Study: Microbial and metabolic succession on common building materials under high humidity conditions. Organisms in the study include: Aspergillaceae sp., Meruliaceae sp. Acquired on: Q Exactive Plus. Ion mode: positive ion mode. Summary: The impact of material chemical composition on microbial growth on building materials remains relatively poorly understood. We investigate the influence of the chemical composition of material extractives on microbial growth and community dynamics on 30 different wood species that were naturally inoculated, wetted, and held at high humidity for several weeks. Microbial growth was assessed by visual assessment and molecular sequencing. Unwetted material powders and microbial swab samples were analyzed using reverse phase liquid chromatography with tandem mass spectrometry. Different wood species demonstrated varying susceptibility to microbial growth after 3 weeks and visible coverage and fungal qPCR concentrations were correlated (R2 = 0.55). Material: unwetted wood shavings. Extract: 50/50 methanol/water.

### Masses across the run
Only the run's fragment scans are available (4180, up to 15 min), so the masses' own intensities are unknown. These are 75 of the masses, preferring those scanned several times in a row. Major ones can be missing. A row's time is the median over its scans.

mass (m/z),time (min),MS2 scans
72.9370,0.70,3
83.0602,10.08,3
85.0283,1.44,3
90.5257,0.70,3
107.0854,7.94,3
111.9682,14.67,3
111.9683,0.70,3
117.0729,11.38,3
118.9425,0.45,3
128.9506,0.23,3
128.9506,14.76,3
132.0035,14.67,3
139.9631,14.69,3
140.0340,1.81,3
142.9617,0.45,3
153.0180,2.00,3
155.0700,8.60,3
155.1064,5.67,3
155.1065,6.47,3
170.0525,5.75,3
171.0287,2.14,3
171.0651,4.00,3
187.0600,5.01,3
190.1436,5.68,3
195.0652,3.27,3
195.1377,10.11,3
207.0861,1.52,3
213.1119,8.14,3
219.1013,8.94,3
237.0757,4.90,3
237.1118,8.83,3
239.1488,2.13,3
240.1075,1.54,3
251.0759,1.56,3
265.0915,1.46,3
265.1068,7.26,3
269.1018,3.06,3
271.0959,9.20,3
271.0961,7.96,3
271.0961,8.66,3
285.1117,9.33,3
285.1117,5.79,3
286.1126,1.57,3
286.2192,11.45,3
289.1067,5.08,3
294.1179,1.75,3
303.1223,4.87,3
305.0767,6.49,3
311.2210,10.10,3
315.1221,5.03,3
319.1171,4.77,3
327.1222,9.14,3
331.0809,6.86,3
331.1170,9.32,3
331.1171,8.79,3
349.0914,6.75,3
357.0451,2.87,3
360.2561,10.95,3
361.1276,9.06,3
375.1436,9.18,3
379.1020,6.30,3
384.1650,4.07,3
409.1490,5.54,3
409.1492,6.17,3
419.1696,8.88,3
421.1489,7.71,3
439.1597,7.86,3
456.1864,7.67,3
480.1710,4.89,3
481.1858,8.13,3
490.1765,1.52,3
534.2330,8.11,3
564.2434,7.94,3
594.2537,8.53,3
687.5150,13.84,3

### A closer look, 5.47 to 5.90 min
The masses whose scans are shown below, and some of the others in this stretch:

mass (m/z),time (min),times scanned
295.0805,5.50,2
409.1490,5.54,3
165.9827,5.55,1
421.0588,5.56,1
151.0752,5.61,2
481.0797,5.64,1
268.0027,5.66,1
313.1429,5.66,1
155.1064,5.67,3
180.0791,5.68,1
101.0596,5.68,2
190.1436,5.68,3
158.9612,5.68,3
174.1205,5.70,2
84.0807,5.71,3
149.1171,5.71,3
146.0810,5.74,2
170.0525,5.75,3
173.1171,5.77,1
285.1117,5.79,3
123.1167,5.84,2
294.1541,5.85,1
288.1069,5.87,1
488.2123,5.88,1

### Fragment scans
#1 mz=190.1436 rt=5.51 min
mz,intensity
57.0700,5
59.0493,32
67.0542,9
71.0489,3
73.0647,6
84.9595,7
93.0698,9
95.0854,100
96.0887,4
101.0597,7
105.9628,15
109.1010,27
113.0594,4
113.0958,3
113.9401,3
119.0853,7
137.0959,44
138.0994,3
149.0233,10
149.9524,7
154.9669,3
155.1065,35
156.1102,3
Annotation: Likely formula C9H16O3 ([M+NH4]+, ion C9H20NO3+). Confidence 0.98.
Assigned peaks:
57.0700: C4H9+
59.0493: C3H7O+
67.0542: C5H7+
73.0647: C4H9O+
93.0698: C7H9+
95.0854: C7H11+
101.0597: C5H9O2+
109.1010: C8H13+
113.0594: C6H9O2+
119.0853: C9H11+
137.0959: C9H13O+
155.1065: C9H15O2+

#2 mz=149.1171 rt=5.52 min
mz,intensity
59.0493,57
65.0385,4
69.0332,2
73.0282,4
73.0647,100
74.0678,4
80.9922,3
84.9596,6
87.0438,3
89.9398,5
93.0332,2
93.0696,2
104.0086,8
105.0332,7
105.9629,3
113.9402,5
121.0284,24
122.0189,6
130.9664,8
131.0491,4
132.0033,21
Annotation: Likely formula C7H16O3 ([M+H]+, ion C7H17O3+). Confidence 0.98.
Assigned peaks:
59.0493: C3H7O+
73.0647: C4H9O+

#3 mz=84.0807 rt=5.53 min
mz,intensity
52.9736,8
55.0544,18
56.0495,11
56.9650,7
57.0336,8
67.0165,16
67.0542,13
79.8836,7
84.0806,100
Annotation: Ion formula C5H10N+; adduct and structure open.

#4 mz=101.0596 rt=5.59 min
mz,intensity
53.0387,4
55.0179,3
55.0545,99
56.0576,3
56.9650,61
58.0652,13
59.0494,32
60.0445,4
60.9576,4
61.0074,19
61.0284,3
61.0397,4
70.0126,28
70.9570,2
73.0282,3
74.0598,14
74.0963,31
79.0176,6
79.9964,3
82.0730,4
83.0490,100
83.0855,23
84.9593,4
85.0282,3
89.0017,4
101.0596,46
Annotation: Likely formula C5H8O2 ([M+H]+, ion C5H9O2+). Confidence 0.97.
Assigned peaks:
53.0387: C4H5+
55.0545: C4H7+
59.0494: C3H7O+
83.0490: C5H7O+
101.0596: C5H9O2+ precursor
Candidates for C5H8O2 [M+H]+, with the chance of each:
Acetylacetone, CC(=O)CC(C)=O (0.25)
4-Oxopentanal, CC(=O)CCC=O (0.11)
Glutaraldehyde, O=CCCCC=O (0.07)
5-valerolactone, O=C1CCCCO1 (0.06)
something else (0.51)

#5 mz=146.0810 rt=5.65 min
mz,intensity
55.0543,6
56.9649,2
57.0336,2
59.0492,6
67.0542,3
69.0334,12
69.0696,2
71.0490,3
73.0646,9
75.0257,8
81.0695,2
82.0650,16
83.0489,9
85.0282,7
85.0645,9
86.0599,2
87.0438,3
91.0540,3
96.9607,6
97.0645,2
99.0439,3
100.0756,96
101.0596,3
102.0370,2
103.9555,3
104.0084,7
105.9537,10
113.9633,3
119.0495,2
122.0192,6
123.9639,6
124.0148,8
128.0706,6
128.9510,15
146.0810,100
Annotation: Likely formula C6H11NO3 ([M+H]+, ion C6H12NO3+). Confidence 0.94. Class: Carboxylic acids and derivatives.
Assigned peaks:
55.0543: C4H7+
59.0492: C3H7O+
69.0334: C4H5O+
73.0646: C4H9O+
82.0650: C5H8N+
83.0489: C5H7O+
85.0282: C4H5O2+
85.0645: C5H9O+
100.0756: C5H10NO+
128.0706: C6H10NO2+
146.0810: C6H12NO3+ precursor
Candidates for C6H11NO3 [M+H]+, with the chance of each:
CN1CC(O)CC1C(=O)O (0.06)
O=C(O)C1CCC(O)CN1 (0.06)
something else (0.88)

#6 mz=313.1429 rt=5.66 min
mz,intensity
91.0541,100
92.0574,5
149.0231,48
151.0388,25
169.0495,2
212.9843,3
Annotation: Benzyl butyl phthalate, CCCCOC(=O)c1ccccc1C(=O)OCc1ccccc1 or a close isomer (C19H20O4, [M+H]+). Confidence 0.96. Class: Benzene and substituted derivatives.
Assigned peaks:
91.0541: C7H7+
149.0231: C8H5O3+
151.0388: C8H7O3+
Candidates for C19H20O4 [M+H]+, with the chance of each:
Benzyl butyl phthalate, CCCCOC(=O)c1ccccc1C(=O)OCc1ccccc1 (0.47)
something else (0.53)

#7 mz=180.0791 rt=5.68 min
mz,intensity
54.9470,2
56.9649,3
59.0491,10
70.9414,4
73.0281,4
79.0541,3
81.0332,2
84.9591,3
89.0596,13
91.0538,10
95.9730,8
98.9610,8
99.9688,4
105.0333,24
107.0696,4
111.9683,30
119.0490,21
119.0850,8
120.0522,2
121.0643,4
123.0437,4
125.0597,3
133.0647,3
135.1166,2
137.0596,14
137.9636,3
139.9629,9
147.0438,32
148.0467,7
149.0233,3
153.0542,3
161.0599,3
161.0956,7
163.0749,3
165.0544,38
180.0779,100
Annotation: Low-mass fragments fit 125.0597 C7H9O2+, 119.0850 C9H11+, 107.0696 C4H11O3+, 91.0538 C7H7+, 89.0596 C4H9O2+, 79.0541 C6H7+, 73.0281 C3H5O2+, 59.0491 C3H7O+. Possible markers: 91.0538 (benzyl or tropylium), 89.0596 (polyethylene glycol unit). No confident formula. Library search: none.

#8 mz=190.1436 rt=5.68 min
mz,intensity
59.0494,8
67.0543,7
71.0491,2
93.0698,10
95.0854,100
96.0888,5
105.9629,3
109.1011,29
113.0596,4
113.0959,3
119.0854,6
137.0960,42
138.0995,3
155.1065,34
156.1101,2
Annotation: Likely formula C9H16O3 ([M+NH4]+, ion C9H20NO3+). Confidence 0.98.
Assigned peaks:
59.0494: C3H7O+
67.0543: C5H7+
93.0698: C7H9+
95.0854: C7H11+
109.1011: C8H13+
113.0596: C6H9O2+
119.0854: C9H11+
137.0960: C9H13O+
155.1065: C9H15O2+

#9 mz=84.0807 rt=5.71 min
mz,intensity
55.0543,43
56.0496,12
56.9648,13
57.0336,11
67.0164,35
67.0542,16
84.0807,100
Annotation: Ion formula C5H10N+; adduct and structure open. Confidence 1.00.
Assigned peaks:
55.0543: C4H7+
56.0496: C3H6N+
67.0542: C5H7+
84.0807: C5H10N+ precursor

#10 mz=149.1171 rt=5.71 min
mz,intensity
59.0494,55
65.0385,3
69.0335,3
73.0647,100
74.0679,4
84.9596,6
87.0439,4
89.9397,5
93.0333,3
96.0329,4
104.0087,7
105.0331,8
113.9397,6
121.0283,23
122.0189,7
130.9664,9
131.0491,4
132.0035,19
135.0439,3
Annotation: Likely formula C7H16O3 ([M+H]+, ion C7H17O3+). Confidence 0.97.
Assigned peaks:
59.0494: C3H7O+
73.0647: C4H9O+
87.0439: C4H7O2+

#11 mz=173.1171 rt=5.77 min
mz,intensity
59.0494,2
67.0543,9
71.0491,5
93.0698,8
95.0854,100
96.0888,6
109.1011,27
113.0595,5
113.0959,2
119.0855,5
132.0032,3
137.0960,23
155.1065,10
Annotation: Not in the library, but it fragments like gamma-Decalactone (CCCCCCC1CCC(=O)O1) offset by +1.9793 = +O -CH2. (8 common, 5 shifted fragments) Likely C9H16O3, observed as [M+H]+. The scaffold is a hypothesis.
Assigned peaks:
59.0494: C3H7O+
67.0543: C5H7+
71.0491: C4H7O+
93.0698: C7H9+
95.0854: C7H11+
109.1011: C8H13+
113.0595: C6H9O2+
113.0959: C7H13O+
119.0855: C9H11+
137.0960: C9H13O+
155.1065: C9H15O2+

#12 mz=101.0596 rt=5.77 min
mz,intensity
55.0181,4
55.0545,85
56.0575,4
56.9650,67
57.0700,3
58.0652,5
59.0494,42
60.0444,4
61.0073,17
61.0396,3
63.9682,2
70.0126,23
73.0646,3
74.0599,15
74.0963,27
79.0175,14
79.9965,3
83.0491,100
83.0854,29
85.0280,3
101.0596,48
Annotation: Likely formula C5H8O2 ([M+H]+, ion C5H9O2+). Confidence 0.97.
Assigned peaks:
55.0181: C3H3O+
55.0545: C4H7+
59.0494: C3H7O+
83.0491: C5H7O+
101.0596: C5H9O2+ precursor
Candidates for C5H8O2 [M+H]+, with the chance of each:
Acetylacetone, CC(=O)CC(C)=O (0.25)
4-Oxopentanal, CC(=O)CCC=O (0.11)
Glutaraldehyde, O=CCCCC=O (0.07)
5-valerolactone, O=C1CCCCO1 (0.06)
something else (0.51)

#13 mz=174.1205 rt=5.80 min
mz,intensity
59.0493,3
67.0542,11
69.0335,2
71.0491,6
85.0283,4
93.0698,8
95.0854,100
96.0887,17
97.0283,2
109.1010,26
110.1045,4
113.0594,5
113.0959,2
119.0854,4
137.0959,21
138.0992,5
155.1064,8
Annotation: Likely formula C9H16O3 ([M+H]+, ion C9H17O3+). The selected precursor is its M+1 isotope peak. Confidence 0.90.

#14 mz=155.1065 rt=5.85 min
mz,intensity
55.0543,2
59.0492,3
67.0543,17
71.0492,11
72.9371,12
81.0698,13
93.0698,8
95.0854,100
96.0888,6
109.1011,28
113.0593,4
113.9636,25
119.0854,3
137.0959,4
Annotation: This mass peaks at the same time as that of scan 1, and the two masses fit one molecule, C9H16O3, as [M+NH4]+ there and [M+H-H2O]+ here. So this ion is probably C9H15O2+.
Assigned peaks:
67.0543: C5H7+
71.0492: C4H7O+
81.0698: C6H9+
93.0698: C7H9+
95.0854: C7H11+
109.1011: C8H13+
113.0593: C6H9O2+
137.0959: C9H13O+

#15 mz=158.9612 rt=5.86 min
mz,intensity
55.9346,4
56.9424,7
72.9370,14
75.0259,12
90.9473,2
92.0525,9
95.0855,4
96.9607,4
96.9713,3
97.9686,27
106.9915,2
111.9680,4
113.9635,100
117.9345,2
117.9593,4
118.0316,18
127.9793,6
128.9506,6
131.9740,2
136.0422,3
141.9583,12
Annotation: Reads as inorganic or metal-containing ion. Confidence 0.80.

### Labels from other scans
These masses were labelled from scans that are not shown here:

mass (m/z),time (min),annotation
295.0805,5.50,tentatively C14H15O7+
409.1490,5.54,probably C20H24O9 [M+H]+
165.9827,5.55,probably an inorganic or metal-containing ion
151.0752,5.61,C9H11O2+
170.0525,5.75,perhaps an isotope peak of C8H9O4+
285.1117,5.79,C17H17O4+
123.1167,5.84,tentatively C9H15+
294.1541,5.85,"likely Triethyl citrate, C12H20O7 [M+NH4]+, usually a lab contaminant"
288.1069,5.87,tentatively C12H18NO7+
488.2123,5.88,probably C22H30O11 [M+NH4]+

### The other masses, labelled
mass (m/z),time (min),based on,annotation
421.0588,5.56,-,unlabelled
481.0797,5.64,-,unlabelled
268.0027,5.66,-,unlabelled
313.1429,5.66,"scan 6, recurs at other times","Benzyl butyl phthalate or an isomer, C19H20O4 [M+H]+, usually a lab contaminant (perhaps background, or a peak's tail)"
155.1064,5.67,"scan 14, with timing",probably [M+H-H2O]+ of the molecule that gives 190.1436 (C9H16O3)
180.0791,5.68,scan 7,unlabelled
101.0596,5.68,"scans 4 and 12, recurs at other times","probably C5H8O2 [M+H]+ (perhaps background, or a peak's tail)"
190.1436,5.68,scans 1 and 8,probably C9H16O3 [M+NH4]+
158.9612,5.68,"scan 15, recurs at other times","probably an inorganic or metal-containing ion (perhaps background, or a peak's tail)"
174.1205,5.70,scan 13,perhaps an isotope peak of C9H17O3+
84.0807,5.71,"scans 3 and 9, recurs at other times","probably C5H10N+ (perhaps background, or a peak's tail)"
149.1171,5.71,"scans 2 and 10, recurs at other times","probably C7H16O3 [M+H]+ (perhaps background, or a peak's tail)"
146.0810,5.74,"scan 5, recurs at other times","probably C6H11NO3 [M+H]+ (perhaps background, or a peak's tail)"
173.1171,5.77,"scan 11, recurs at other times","probably C9H16O3 [M+H]+ (perhaps background, or a peak's tail)"

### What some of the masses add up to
- At 5.68 min, 2 masses probably come from one molecule, C9H16O3: 190.1436 [M+NH4]+ and 155.1064 [M+H-H2O]+.